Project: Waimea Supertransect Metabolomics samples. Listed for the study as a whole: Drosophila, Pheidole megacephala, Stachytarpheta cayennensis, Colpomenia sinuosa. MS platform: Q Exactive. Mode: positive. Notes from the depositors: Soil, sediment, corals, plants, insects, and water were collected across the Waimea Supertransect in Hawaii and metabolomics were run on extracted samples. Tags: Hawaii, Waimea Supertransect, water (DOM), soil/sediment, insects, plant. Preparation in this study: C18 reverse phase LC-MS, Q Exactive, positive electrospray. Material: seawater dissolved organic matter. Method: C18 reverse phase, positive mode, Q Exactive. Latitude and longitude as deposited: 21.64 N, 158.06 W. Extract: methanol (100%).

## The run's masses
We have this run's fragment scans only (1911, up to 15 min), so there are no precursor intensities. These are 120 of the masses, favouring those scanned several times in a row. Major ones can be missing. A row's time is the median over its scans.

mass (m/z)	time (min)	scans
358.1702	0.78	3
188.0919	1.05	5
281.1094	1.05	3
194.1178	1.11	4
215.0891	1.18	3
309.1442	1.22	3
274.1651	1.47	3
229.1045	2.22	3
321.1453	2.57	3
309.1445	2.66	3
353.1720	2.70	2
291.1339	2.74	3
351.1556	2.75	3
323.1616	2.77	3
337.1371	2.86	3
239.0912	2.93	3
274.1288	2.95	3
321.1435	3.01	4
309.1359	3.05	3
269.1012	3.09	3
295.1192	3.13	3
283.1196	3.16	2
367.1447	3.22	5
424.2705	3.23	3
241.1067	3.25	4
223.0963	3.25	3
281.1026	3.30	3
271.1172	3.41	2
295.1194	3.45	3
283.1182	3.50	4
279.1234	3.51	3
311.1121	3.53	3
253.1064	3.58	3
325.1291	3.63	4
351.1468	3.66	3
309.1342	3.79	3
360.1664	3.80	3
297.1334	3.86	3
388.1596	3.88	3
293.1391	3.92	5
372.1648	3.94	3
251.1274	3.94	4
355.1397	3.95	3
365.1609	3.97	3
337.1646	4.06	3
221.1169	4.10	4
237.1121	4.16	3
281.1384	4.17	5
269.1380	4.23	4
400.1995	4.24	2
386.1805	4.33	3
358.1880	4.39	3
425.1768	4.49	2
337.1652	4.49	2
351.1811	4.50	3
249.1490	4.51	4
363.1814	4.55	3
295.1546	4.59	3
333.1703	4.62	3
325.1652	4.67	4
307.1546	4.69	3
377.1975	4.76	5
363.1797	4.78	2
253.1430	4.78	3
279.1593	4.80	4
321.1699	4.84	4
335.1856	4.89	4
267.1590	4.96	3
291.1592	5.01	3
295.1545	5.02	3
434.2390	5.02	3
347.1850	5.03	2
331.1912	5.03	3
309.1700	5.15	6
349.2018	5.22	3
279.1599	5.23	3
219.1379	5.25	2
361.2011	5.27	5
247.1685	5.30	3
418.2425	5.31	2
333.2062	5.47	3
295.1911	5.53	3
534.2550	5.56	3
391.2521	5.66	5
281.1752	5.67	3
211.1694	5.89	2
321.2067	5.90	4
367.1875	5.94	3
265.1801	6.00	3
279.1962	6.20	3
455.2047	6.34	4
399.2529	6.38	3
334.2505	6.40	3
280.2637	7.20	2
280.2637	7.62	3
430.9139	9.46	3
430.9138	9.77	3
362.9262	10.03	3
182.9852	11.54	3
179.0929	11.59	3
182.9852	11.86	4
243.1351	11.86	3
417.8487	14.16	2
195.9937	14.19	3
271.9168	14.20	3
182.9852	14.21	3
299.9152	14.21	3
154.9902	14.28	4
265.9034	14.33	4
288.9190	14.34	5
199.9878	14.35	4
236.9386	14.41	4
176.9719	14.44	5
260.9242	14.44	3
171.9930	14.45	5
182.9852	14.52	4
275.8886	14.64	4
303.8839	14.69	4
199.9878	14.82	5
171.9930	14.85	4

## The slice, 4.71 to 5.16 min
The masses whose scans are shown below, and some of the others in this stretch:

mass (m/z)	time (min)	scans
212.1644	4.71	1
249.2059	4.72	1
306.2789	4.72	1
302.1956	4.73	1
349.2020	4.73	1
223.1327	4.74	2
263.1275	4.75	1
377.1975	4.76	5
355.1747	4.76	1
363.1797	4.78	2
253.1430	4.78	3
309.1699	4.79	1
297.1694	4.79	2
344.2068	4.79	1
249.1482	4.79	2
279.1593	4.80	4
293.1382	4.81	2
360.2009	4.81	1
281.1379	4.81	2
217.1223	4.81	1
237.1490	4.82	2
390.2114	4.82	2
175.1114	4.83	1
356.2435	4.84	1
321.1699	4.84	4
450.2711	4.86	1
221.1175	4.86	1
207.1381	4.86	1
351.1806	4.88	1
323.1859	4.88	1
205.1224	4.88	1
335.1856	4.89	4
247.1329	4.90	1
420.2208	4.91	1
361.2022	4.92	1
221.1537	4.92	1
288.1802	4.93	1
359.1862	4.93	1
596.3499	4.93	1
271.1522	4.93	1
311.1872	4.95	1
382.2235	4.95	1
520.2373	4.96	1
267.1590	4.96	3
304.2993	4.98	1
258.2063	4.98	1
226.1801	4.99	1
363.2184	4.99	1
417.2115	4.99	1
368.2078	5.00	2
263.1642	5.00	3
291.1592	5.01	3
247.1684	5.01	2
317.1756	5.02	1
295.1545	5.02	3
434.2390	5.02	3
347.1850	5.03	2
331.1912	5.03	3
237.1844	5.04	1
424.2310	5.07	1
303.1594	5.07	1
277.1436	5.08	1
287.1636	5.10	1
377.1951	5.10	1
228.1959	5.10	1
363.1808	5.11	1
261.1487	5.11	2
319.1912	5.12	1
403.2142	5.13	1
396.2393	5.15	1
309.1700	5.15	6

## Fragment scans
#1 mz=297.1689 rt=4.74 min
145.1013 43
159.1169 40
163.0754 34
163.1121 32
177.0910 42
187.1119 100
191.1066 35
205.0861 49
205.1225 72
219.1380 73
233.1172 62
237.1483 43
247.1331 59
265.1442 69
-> C16H25O5+; most likely C16H24O5 as [M+H]+. No structure assigned.
Annotated peaks: 265.1442 = C15H21O4+ (loss of CH4O); 247.1331 = C15H19O3+; 237.1483 = C14H21O3+ (loss of C2H4O2); 233.1172 = C14H17O3+; 219.1380 = C14H19O2+ (loss of C2H6O3); 205.1225 = C13H17O2+ (loss of C3H8O3); 191.1066 = C12H15O2+ (loss of C4H10O3); 187.1119 = C13H15O+; 177.0910 = C11H13O2+ (loss of C5H12O3); 163.1121 = C11H15O+ (loss of C5H10O4); 163.0754 = C10H11O2+ (loss of C6H14O3); 159.1169 = C12H15+ (loss of C4H10O5); 145.1013 = C11H13+ (loss of C5H12O5)

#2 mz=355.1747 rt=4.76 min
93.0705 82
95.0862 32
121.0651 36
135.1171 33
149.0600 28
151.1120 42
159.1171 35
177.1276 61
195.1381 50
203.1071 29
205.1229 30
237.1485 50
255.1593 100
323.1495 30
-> Ion formula probably C18H27O7+. This ion alone may not settle the call.
Annotated peaks: 323.1495 = C17H23O6+ (loss of CH4O); 255.1593 = C14H23O4+ (loss of C4H4O3); 237.1485 = C14H21O3+ (loss of C4H6O4); 205.1229 = C13H17O2+ (loss of C5H10O5); 203.1071 = C13H15O2+ (loss of C5H12O5); 195.1381 = C12H19O2+ (loss of C6H8O5); 177.1276 = C12H17O+ (loss of C6H10O6); 159.1171 = C12H15+ (loss of C6H12O7); 151.1120 = C10H15O+; 149.0600 = C9H9O2+; 135.1171 = C10H15+; 121.0651 = C8H9O+; 95.0862 = C7H11+; 93.0705 = C7H9+

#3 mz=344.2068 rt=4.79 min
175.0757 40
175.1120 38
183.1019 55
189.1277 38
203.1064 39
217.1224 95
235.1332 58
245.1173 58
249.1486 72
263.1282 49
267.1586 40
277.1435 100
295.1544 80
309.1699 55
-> C17H30NO6+; most likely C17H26O6 as [M+NH4]+. No structure assigned.
Annotated peaks: 309.1699 = C17H25O5+ (loss of H2O + NH3); 295.1544 = C16H23O5+; 277.1435 = C16H21O4+; 263.1282 = C15H19O4+; 249.1486 = C15H21O3+; 245.1173 = C15H17O3+; 235.1332 = C14H19O3+; 217.1224 = C14H17O2+; 189.1277 = C13H17O+; 183.1019 = C10H15O3+ (loss of C7H15NO3); 175.1120 = C12H15O+; 175.0757 = C11H11O2+

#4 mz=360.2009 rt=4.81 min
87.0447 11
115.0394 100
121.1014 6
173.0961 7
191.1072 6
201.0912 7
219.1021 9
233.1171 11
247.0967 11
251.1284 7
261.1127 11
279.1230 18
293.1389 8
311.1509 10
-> C17H30NO7+; most likely C17H26O7 as [M+NH4]+. No structure assigned.
Annotated peaks: 311.1509 = C16H23O6+; 293.1389 = C16H21O5+; 279.1230 = C15H19O5+; 261.1127 = C15H17O4+; 251.1284 = C14H19O4+; 247.0967 = C14H15O4+; 233.1171 = C14H17O3+; 191.1072 = C12H15O2+; 173.0961 = C12H13O+; 121.1014 = C9H13+; 115.0394 = C5H7O3+; 87.0447 = C4H7O2+

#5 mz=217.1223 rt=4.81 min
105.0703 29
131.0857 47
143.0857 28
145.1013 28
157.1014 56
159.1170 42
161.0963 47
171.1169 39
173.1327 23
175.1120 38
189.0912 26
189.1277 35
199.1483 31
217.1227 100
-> The ion is C14H17O2+.
Annotated peaks: 217.1227 = C14H17O2+ (precursor); 189.1277 = C13H17O+ (loss of CO); 189.0912 = C12H13O2+ (loss of C2H4); 175.1120 = C12H15O+ (loss of C2H2O); 173.1327 = C13H17+ (loss of CO2); 171.1169 = C13H15+ (loss of CH2O2); 161.0963 = C11H13O+ (loss of C3H4O); 159.1170 = C12H15+ (loss of C2H2O2); 157.1014 = C12H13+ (loss of C2H4O2); 145.1013 = C11H13+ (loss of C3H4O2); 143.0857 = C11H11+ (loss of C3H6O2); 131.0857 = C10H11+ (loss of C4H6O2); 105.0703 = C8H9+ (loss of C6H8O2)

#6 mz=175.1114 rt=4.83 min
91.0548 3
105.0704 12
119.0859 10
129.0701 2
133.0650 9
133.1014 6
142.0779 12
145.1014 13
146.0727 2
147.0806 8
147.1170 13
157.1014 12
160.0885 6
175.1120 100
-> The ion is C12H15O+.
Annotated peaks: 175.1120 = C12H15O+ (precursor); 160.0885 = C11H12O+•; 157.1014 = C12H13+ (loss of H2O); 147.1170 = C11H15+ (loss of CO); 147.0806 = C10H11O+ (loss of C2H4); 146.0727 = C10H10O+•; 145.1014 = C11H13+ (loss of CH2O); 142.0779 = C11H10+•; 133.1014 = C10H13+ (loss of C2H2O); 133.0650 = C9H9O+ (loss of C3H6); 129.0701 = C10H9+ (loss of C2H6O); 119.0859 = C9H11+ (loss of C3H4O); 105.0704 = C8H9+ (loss of C4H6O); 91.0548 = C7H7+ (loss of C5H8O)

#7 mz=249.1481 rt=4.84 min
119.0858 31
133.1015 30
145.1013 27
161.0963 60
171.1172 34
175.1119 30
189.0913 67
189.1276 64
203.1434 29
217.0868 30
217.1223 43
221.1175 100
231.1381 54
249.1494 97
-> The ion is C15H21O3+.
Annotated peaks: 249.1494 = C15H21O3+ (precursor); 231.1381 = C15H19O2+ (loss of H2O); 221.1175 = C13H17O3+ (loss of C2H4); 217.1223 = C14H17O2+ (loss of CH4O); 203.1434 = C14H19O+ (loss of CH2O2); 189.1276 = C13H17O+ (loss of C2H4O2); 189.0913 = C12H13O2+ (loss of C3H8O); 175.1119 = C12H15O+ (loss of C3H6O2); 171.1172 = C13H15+ (loss of C2H6O3); 161.0963 = C11H13O+ (loss of C4H8O2); 145.1013 = C11H13+ (loss of C4H8O3); 133.1015 = C10H13+ (loss of C5H8O3); 119.0858 = C9H11+ (loss of C6H10O3)

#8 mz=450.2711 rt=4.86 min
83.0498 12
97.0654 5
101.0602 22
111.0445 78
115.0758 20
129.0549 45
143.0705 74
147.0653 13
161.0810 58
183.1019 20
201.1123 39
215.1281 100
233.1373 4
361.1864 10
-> C21H40NO9+; most likely C21H36O9 as [M+NH4]+. No structure assigned.
Annotated peaks: 361.1864 = C17H29O8+ (loss of C4H11NO); 215.1281 = C11H19O4+; 201.1123 = C10H17O4+; 183.1019 = C10H15O3+; 161.0810 = C7H13O4+; 147.0653 = C6H11O4+; 143.0705 = C7H11O3+; 129.0549 = C6H9O3+; 115.0758 = C6H11O2+; 111.0445 = C6H7O2+; 101.0602 = C5H9O2+; 97.0654 = C6H9O+; 83.0498 = C5H7O+

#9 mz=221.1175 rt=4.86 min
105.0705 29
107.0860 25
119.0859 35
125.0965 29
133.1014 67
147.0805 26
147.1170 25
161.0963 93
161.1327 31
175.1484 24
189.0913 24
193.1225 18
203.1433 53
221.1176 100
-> The ion is C13H17O3+.
Annotated peaks: 221.1176 = C13H17O3+ (precursor); 193.1225 = C12H17O2+ (loss of CO); 189.0913 = C12H13O2+ (loss of CH4O); 161.0963 = C11H13O+ (loss of C2H4O2); 147.1170 = C11H15+ (loss of C2H2O3); 147.0805 = C10H11O+ (loss of C3H6O2); 133.1014 = C10H13+ (loss of C3H4O3); 125.0965 = C8H13O+ (loss of C5H4O2); 119.0859 = C9H11+ (loss of C4H6O3); 107.0860 = C8H11+ (loss of C5H6O3); 105.0705 = C8H9+ (loss of C5H8O3)

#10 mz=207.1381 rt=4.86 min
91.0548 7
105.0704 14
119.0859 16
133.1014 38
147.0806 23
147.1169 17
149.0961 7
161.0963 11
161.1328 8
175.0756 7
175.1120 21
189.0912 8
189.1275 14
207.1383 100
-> The ion is C13H19O2+.
Annotated peaks: 207.1383 = C13H19O2+ (precursor); 189.1275 = C13H17O+ (loss of H2O); 175.1120 = C12H15O+ (loss of CH4O); 161.1328 = C12H17+ (loss of CH2O2); 161.0963 = C11H13O+ (loss of C2H6O); 149.0961 = C10H13O+ (loss of C3H6O); 147.1169 = C11H15+ (loss of C2H4O2); 147.0806 = C10H11O+ (loss of C3H8O); 133.1014 = C10H13+ (loss of C3H6O2); 119.0859 = C9H11+ (loss of C4H8O2); 105.0704 = C8H9+ (loss of C5H10O2); 91.0548 = C7H7+ (loss of C6H12O2)

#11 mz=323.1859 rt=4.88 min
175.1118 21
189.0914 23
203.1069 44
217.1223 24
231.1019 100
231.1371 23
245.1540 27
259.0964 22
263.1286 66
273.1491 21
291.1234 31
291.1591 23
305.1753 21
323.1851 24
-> The ion is C18H27O5+. This ion alone may not settle the call.
Annotated peaks: 323.1851 = C18H27O5+ (precursor); 305.1753 = C18H25O4+ (loss of H2O); 291.1591 = C17H23O4+ (loss of CH4O); 273.1491 = C17H21O3+; 263.1286 = C15H19O4+ (loss of C3H8O); 245.1540 = C16H21O2+ (loss of C2H6O3); 217.1223 = C14H17O2+ (loss of C4H10O3); 203.1069 = C13H15O2+ (loss of C5H12O3); 189.0914 = C12H13O2+ (loss of C6H14O3); 175.1118 = C12H15O+ (loss of C6H12O4)

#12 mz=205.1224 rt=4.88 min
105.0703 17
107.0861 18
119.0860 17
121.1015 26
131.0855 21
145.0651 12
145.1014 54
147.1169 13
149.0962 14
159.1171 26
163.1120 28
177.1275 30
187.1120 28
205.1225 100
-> The ion is C13H17O2+.
Annotated peaks: 205.1225 = C13H17O2+ (precursor); 187.1120 = C13H15O+ (loss of H2O); 177.1275 = C12H17O+ (loss of CO); 163.1120 = C11H15O+ (loss of C2H2O); 159.1171 = C12H15+ (loss of CH2O2); 149.0962 = C10H13O+ (loss of C3H4O); 147.1169 = C11H15+ (loss of C2H2O2); 145.1014 = C11H13+ (loss of C2H4O2); 145.0651 = C10H9O+ (loss of C3H8O); 131.0855 = C10H11+ (loss of C3H6O2); 121.1015 = C9H13+ (loss of C4H4O2); 119.0860 = C9H11+ (loss of C4H6O2); 107.0861 = C8H11+ (loss of C5H6O2); 105.0703 = C8H9+ (loss of C5H8O2)

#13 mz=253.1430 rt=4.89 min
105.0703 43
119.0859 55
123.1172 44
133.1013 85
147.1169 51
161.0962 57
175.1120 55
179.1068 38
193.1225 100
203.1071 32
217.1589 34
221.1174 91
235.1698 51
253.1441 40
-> The ion is C14H21O4+.
Annotated peaks: 253.1441 = C14H21O4+ (precursor); 221.1174 = C13H17O3+ (loss of CH4O); 203.1071 = C13H15O2+; 193.1225 = C12H17O2+ (loss of C2H4O2); 179.1068 = C11H15O2+ (loss of C3H6O2); 175.1120 = C12H15O+ (loss of C2H6O3); 161.0962 = C11H13O+ (loss of C3H8O3); 147.1169 = C11H15+ (loss of C3H6O4); 133.1013 = C10H13+ (loss of C4H8O4); 123.1172 = C9H15+ (loss of C5H6O4); 119.0859 = C9H11+ (loss of C5H10O4); 105.0703 = C8H9+ (loss of C6H12O4)

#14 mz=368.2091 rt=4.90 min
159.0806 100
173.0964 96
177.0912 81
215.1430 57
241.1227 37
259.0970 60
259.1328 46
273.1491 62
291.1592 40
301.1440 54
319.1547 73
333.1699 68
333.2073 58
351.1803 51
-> No confident formula. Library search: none.

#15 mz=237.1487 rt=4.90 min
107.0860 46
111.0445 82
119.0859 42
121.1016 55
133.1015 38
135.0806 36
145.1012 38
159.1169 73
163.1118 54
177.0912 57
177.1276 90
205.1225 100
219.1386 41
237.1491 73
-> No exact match. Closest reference: Walleminone, C=C1CC(O)C(O)C(C)C(=O)CC2C1CC2(C)C ([M+H-H2O]+ 235.1693), shifted by +1.9793 (+O -CH2). Ion formula C14H21O3+. The link is tentative.
Annotated peaks: 237.1491 = C14H21O3+ (precursor); 219.1386 = C14H19O2+ (loss of H2O); 177.1276 = C12H17O+ (loss of C2H4O2); 177.0912 = C11H13O2+ (loss of C3H8O); 163.1118 = C11H15O+ (loss of C3H6O2); 159.1169 = C12H15+ (loss of C2H6O3); 145.1012 = C11H13+ (loss of C3H8O3); 135.0806 = C9H11O+ (loss of C5H10O2); 133.1015 = C10H13+ (loss of C4H8O3); 121.1016 = C9H13+ (loss of C5H8O3); 119.0859 = C9H11+ (loss of C5H10O3); 111.0445 = C6H7O2+ (loss of C8H14O); 107.0860 = C8H11+ (loss of C6H10O3)

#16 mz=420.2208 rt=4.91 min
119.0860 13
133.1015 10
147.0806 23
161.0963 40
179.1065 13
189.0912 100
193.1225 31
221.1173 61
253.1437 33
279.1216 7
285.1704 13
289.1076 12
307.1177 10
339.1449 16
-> C19H34NO9+; most likely C19H30O9 as [M+NH4]+. No structure assigned.
Annotated peaks: 339.1449 = C17H23O7+; 307.1177 = C16H19O6+; 289.1076 = C16H17O5+; 285.1704 = C15H25O5+ (loss of C4H9NO4); 253.1437 = C14H21O4+ (loss of C5H13NO5); 221.1173 = C13H17O3+; 193.1225 = C12H17O2+; 189.0912 = C12H13O2+; 179.1065 = C11H15O2+; 161.0963 = C11H13O+; 147.0806 = C10H11O+; 133.1015 = C10H13+; 119.0860 = C9H11+

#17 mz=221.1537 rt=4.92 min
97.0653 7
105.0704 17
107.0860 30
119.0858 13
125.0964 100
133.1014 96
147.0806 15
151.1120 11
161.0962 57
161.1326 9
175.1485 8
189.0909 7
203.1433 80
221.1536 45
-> The ion is C14H21O2+.
Annotated peaks: 221.1536 = C14H21O2+ (precursor); 203.1433 = C14H19O+ (loss of H2O); 175.1485 = C13H19+ (loss of CH2O2); 161.1326 = C12H17+ (loss of C2H4O2); 161.0962 = C11H13O+ (loss of C3H8O); 151.1120 = C10H15O+ (loss of C4H6O); 147.0806 = C10H11O+ (loss of C4H10O); 133.1014 = C10H13+ (loss of C4H8O2); 125.0964 = C8H13O+ (loss of C6H8O); 119.0858 = C9H11+ (loss of C5H10O2); 107.0860 = C8H11+ (loss of C6H10O2); 105.0704 = C8H9+ (loss of C6H12O2); 97.0653 = C6H9O+ (loss of C8H12O)

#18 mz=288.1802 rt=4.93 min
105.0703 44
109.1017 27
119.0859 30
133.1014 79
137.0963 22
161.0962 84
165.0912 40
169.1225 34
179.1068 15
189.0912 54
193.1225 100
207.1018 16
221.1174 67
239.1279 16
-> The ion is C14H26NO5+.
Annotated peaks: 239.1279 = C13H19O4+; 221.1174 = C13H17O3+; 207.1018 = C12H15O3+; 193.1225 = C12H17O2+; 189.0912 = C12H13O2+; 179.1068 = C11H15O2+; 169.1225 = C10H17O2+ (loss of C4H9NO3); 161.0962 = C11H13O+; 137.0963 = C9H13O+ (loss of C5H13NO4); 133.1014 = C10H13+; 119.0859 = C9H11+; 109.1017 = C8H13+ (loss of C6H13NO5); 105.0703 = C8H9+

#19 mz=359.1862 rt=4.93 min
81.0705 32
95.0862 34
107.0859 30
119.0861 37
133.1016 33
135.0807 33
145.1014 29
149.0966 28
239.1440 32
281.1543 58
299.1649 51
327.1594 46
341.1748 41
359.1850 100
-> The ion is C21H27O5+.
Annotated peaks: 359.1850 = C21H27O5+ (precursor); 341.1748 = C21H25O4+ (loss of H2O); 327.1594 = C20H23O4+ (loss of CH4O); 299.1649 = C19H23O3+ (loss of C2H4O2); 281.1543 = C19H21O2+ (loss of C2H6O3); 239.1440 = C17H19O+ (loss of C4H8O4); 149.0966 = C10H13O+; 145.1014 = C11H13+; 135.0807 = C9H11O+; 133.1016 = C10H13+; 119.0861 = C9H11+; 107.0859 = C8H11+; 95.0862 = C7H11+; 81.0705 = C6H9+

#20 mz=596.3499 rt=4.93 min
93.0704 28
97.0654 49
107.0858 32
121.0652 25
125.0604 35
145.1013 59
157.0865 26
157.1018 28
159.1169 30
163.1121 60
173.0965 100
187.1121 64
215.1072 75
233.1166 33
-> Fragments with one fitting formula: 159.1169 C12H15+, 157.1018 C12H13+, 157.0865 C8H13O3+, 145.1013 C11H13+, 125.0604 C7H9O2+, 121.0652 C8H9O+, 107.0858 C8H11+, 97.0654 C6H9O+, 93.0704 C7H9+. No confident formula. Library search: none.

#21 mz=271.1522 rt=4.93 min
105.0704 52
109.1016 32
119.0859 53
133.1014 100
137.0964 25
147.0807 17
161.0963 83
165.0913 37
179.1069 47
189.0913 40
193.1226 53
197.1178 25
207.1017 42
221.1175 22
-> C14H23O5+; most likely C14H22O5 as [M+H]+. No structure assigned.
Annotated peaks: 221.1175 = C13H17O3+; 207.1017 = C12H15O3+; 197.1178 = C11H17O3+ (loss of C3H6O2); 193.1226 = C12H17O2+ (loss of C2H6O3); 189.0913 = C12H13O2+; 179.1069 = C11H15O2+ (loss of C3H8O3); 165.0913 = C10H13O2+ (loss of C4H10O3); 161.0963 = C11H13O+; 147.0807 = C10H11O+; 137.0964 = C9H13O+ (loss of C5H10O4); 133.1014 = C10H13+ (loss of C4H10O5); 119.0859 = C9H11+ (loss of C5H12O5); 109.1016 = C8H13+ (loss of C6H10O5); 105.0704 = C8H9+ (loss of C6H14O5)

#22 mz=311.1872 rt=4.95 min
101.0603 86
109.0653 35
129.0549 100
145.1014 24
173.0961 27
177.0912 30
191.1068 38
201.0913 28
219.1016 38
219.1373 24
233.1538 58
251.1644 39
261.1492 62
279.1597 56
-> C17H27O5+; most likely C17H26O5 as [M+H]+. No structure assigned.
Annotated peaks: 279.1597 = C16H23O4+ (loss of CH4O); 261.1492 = C16H21O3+; 251.1644 = C15H23O3+ (loss of C2H4O2); 233.1538 = C15H21O2+ (loss of C2H6O3); 191.1068 = C12H15O2+ (loss of C5H12O3); 177.0912 = C11H13O2+ (loss of C6H14O3); 145.1014 = C11H13+ (loss of C6H14O5); 129.0549 = C6H9O3+ (loss of C11H18O2); 109.0653 = C7H9O+; 101.0603 = C5H9O2+

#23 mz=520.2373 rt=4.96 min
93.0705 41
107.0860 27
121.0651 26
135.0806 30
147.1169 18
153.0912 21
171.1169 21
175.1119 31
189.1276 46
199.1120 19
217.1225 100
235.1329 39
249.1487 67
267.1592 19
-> Fragments with one fitting formula: 171.1169 C13H15+, 147.1169 C11H15+, 107.0860 C8H11+, 93.0705 C7H9+. Formula candidates: C23H38NO12+, score 0.48. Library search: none.

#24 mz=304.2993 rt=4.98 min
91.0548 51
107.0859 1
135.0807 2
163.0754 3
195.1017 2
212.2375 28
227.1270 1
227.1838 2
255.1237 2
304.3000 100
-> Benzododecinium, CCCCCCCCCCCC[N+](C)(C)Cc1ccccc1 or a close isomer (C21H38N, [M]+). Likely class: Benzene and substituted derivatives.
Annotated peaks: 304.3000 = C21H38N+ (precursor); 212.2375 = C14H30N+ (loss of C7H8); 91.0548 = C7H7+

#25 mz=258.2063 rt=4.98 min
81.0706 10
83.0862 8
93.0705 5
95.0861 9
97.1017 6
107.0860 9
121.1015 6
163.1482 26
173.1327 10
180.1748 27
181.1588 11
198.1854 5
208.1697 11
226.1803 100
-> C14H28NO3+; most likely C14H27NO3 as [M+H]+. No structure assigned. Likely class: Fatty Acyls.
Possible structures for C14H27NO3 [M+H]+ (probability): COC(=O)CCCCCCCCCCCC(N)=O (in silico) 0.09; 14-amino-14-oxotetradecanoic acid, NC(=O)CCCCCCCCCCCCC(=O)O (in silico) 0.03; not listed 0.88
Annotated peaks: 226.1803 = C13H24NO2+ (loss of CH4O); 208.1697 = C13H22NO+; 198.1854 = C12H24NO+ (loss of C2H4O2); 181.1588 = C12H21O+ (loss of C2H7NO2); 180.1748 = C12H22N+ (loss of C2H6O3); 173.1327 = C13H17+; 163.1482 = C12H19+; 121.1015 = C9H13+; 107.0860 = C8H11+; 97.1017 = C7H13+ (loss of C7H15NO3); 95.0861 = C7H11+ (loss of C7H17NO3); 93.0705 = C7H9+; 83.0862 = C6H11+ (loss of C8H17NO3); 81.0706 = C6H9+ (loss of C8H19NO3)

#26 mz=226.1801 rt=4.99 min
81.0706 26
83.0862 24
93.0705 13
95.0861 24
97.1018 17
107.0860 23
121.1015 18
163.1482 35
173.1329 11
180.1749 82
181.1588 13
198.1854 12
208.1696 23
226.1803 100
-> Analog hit: Brassylic acid | O=C(O)CCCCCCCCCCCC(=O)O | [M+H-H2O]+ | delta -0.9840 | +HN -O. Ion formula C13H24NO2+. Reads as O replaced by NH (such as acid to amide). The link is tentative.
Annotated peaks: 226.1803 = C13H24NO2+ (precursor); 208.1696 = C13H22NO+ (loss of H2O); 181.1588 = C12H21O+ (loss of CH3NO); 180.1749 = C12H22N+ (loss of CH2O2); 173.1329 = C13H17+ (loss of 2 H2O + NH3); 163.1482 = C12H19+ (loss of CH5NO2); 121.1015 = C9H13+ (loss of C4H11NO2); 107.0860 = C8H11+ (loss of C5H13NO2); 97.1018 = C7H13+ (loss of C6H11NO2); 95.0861 = C7H11+ (loss of C6H13NO2); 93.0705 = C7H9+ (loss of C6H15NO2); 83.0862 = C6H11+ (loss of C7H13NO2); 81.0706 = C6H9+ (loss of C7H15NO2)

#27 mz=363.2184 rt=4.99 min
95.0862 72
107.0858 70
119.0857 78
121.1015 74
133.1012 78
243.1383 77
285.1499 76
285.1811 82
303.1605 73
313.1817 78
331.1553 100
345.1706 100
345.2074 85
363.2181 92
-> The ion is C21H31O5+.
Annotated peaks: 363.2181 = C21H31O5+ (precursor); 345.2074 = C21H29O4+ (loss of H2O); 313.1817 = C20H25O3+; 303.1605 = C18H23O4+ (loss of C3H8O); 285.1499 = C18H21O3+; 243.1383 = C16H19O2+ (loss of C5H12O3); 133.1012 = C10H13+; 121.1015 = C9H13+; 119.0857 = C9H11+; 107.0858 = C8H11+; 95.0862 = C7H11+

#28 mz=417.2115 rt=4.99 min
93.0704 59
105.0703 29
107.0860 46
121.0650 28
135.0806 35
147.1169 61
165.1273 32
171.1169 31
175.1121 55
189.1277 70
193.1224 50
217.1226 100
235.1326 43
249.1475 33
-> Formula candidates: C20H33O9+, score 0.86. Top candidate: [M+H]+ of C20H32O9. Assuming C20H33O9+: fragments: 217.1226 C14H17O2+, 193.1224 C12H17O2+, 189.1277 C13H17O+, 175.1121 C12H15O+, 171.1169 C13H15+, 165.1273 C11H17O+, 147.1169 C11H15+, 135.0806 C9H11O+, 121.0650 C8H9O+, 107.0860 C8H11+, 105.0703 C8H9+, 93.0704 C7H9+. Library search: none.

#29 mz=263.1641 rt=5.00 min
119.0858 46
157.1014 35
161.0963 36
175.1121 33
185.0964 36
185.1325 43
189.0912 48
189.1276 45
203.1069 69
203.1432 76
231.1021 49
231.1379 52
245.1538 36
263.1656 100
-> The ion is C16H23O3+.
Annotated peaks: 263.1656 = C16H23O3+ (precursor); 245.1538 = C16H21O2+ (loss of H2O); 231.1379 = C15H19O2+ (loss of CH4O); 203.1432 = C14H19O+ (loss of C2H4O2); 203.1069 = C13H15O2+ (loss of C3H8O); 189.1276 = C13H17O+ (loss of C3H6O2); 189.0912 = C12H13O2+ (loss of C4H10O); 185.1325 = C14H17+ (loss of C2H6O3); 185.0964 = C13H13O+; 175.1121 = C12H15O+ (loss of C4H8O2); 161.0963 = C11H13O+ (loss of C5H10O2); 157.1014 = C12H13+ (loss of C4H10O3); 119.0858 = C9H11+ (loss of C7H12O3)

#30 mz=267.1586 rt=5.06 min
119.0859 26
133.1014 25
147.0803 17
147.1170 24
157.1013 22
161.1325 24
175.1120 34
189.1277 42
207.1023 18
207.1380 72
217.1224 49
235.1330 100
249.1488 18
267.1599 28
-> The ion is C15H23O4+.
Annotated peaks: 267.1599 = C15H23O4+ (precursor); 249.1488 = C15H21O3+ (loss of H2O); 235.1330 = C14H19O3+ (loss of CH4O); 217.1224 = C14H17O2+; 207.1380 = C13H19O2+ (loss of C2H4O2); 207.1023 = C12H15O3+ (loss of C3H8O); 189.1277 = C13H17O+ (loss of C2H6O3); 175.1120 = C12H15O+ (loss of C3H8O3); 161.1325 = C12H17+ (loss of C3H6O4); 157.1013 = C12H13+; 147.1170 = C11H15+ (loss of C4H8O4); 147.0803 = C10H11O+ (loss of C5H12O3); 133.1014 = C10H13+ (loss of C5H10O4); 119.0859 = C9H11+ (loss of C6H12O4)

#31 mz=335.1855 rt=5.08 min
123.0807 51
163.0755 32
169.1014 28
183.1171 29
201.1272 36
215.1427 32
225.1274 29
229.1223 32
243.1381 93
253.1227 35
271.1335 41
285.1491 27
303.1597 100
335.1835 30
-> The ion is C19H27O5+.
Annotated peaks: 335.1835 = C19H27O5+ (precursor); 303.1597 = C18H23O4+ (loss of CH4O); 285.1491 = C18H21O3+; 271.1335 = C17H19O3+; 253.1227 = C17H17O2+; 243.1381 = C16H19O2+ (loss of C3H8O3); 229.1223 = C15H17O2+ (loss of C4H10O3); 225.1274 = C16H17O+; 183.1171 = C14H15+ (loss of C5H12O5); 169.1014 = C13H13+ (loss of C6H14O5); 163.0755 = C10H11O2+ (loss of C9H16O3); 123.0807 = C8H11O+

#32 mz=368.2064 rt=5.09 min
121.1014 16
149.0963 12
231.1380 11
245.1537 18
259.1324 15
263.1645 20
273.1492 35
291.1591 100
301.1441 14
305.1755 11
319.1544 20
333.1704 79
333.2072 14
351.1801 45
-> C19H30NO6+; most likely C19H26O6 as [M+NH4]+. No structure assigned.
Annotated peaks: 351.1801 = C19H27O6+ (loss of NH3); 333.1704 = C19H25O5+ (loss of H2O + NH3); 319.1544 = C18H23O5+; 305.1755 = C18H25O4+ (loss of CH5NO2); 301.1441 = C18H21O4+; 291.1591 = C17H23O4+ (loss of C2H7NO2); 273.1492 = C17H21O3+; 263.1645 = C16H23O3+ (loss of C3H7NO3); 245.1537 = C16H21O2+ (loss of C3H9NO4); 231.1380 = C15H19O2+ (loss of C4H11NO4); 149.0963 = C10H13O+; 121.1014 = C9H13+

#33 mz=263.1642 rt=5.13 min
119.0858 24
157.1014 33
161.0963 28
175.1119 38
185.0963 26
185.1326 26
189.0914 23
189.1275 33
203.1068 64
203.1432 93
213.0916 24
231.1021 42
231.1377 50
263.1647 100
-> The ion is C16H23O3+.
Annotated peaks: 263.1647 = C16H23O3+ (precursor); 203.1432 = C14H19O+ (loss of C2H4O2); 203.1068 = C13H15O2+ (loss of C3H8O); 189.1275 = C13H17O+ (loss of C3H6O2); 189.0914 = C12H13O2+ (loss of C4H10O); 185.1326 = C14H17+ (loss of C2H6O3); 185.0963 = C13H13O+; 175.1119 = C12H15O+ (loss of C4H8O2); 161.0963 = C11H13O+ (loss of C5H10O2); 157.1014 = C12H13+ (loss of C4H10O3); 119.0858 = C9H11+ (loss of C7H12O3)

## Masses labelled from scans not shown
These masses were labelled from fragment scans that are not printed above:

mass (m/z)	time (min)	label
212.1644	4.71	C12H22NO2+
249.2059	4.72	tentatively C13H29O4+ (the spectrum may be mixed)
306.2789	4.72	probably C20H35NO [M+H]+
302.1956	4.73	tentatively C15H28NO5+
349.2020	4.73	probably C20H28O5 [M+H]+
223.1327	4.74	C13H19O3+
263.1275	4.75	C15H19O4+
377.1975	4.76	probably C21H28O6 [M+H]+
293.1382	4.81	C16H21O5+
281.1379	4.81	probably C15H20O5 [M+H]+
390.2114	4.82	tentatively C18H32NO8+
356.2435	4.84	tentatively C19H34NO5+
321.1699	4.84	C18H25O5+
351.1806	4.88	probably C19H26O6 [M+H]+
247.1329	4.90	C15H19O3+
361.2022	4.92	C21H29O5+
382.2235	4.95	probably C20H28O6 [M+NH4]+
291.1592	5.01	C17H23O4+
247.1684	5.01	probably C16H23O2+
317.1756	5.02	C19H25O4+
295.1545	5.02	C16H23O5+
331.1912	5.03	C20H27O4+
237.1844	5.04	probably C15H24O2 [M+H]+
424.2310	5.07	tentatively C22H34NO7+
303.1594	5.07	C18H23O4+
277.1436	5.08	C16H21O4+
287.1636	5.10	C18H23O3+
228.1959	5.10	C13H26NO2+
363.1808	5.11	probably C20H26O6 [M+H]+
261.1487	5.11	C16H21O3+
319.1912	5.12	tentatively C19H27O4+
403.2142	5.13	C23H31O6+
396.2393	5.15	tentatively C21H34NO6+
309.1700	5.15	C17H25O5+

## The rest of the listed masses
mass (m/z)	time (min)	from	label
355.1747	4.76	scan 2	tentatively C18H27O7+
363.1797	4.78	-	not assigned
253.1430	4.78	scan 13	C14H21O4+
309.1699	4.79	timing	probably [M+H-H2O]+ of the molecule that gives 344.2068 (C17H26O6)
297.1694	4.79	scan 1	probably C16H24O5 [M+H]+
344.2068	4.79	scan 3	probably C17H26O6 [M+NH4]+
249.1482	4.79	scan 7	C15H21O3+
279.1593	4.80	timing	probably [M+H-H2O]+ of the molecule that gives 297.1694 (C16H24O5)
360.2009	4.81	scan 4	probably C17H26O7 [M+NH4]+
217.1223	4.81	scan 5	C14H17O2+
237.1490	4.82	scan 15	C14H21O3+
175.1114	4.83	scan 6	C12H15O+
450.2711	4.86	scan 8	probably C21H36O9 [M+NH4]+
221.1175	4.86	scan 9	C13H17O3+
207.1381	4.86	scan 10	C13H19O2+
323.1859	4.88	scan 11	probably C18H27O5+
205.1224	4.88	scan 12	C13H17O2+
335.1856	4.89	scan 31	C19H27O5+
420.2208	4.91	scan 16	probably C19H30O9 [M+NH4]+
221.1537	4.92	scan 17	C14H21O2+
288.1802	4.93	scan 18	C14H26NO5+
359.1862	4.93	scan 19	C21H27O5+
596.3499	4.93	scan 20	not assigned
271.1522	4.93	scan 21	probably C14H22O5 [M+H]+
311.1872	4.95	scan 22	probably C17H26O5 [M+H]+
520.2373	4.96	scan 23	not assigned
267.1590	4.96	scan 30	C15H23O4+
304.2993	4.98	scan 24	Benzododecinium or an isomer, C21H38N [M]+, usually a lab contaminant
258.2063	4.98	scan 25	probably C14H27NO3 [M+H]+
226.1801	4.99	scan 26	C13H24NO2+
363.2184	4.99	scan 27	C21H31O5+
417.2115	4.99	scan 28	not assigned
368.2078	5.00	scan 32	probably C19H26O6 [M+NH4]+
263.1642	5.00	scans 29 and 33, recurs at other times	C16H23O3+ (perhaps background, or a peak's tail)
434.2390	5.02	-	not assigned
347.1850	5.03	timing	probably [M+H-H2O]+ of the molecule that gives 382.2235 (C20H28O6)
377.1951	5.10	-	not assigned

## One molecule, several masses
- At 4.79 min, 2 masses probably come from one molecule, C16H24O5: 297.1694 [M+H]+ and 279.1593 [M+H-H2O]+.
- At 4.79 min, 2 masses probably come from one molecule, C17H26O6: 344.2068 [M+NH4]+ and 309.1699 [M+H-H2O]+.
- At 4.95 min, 2 masses probably come from one molecule, C20H28O6: 382.2235 [M+NH4]+ and 347.1850 [M+H-H2O]+.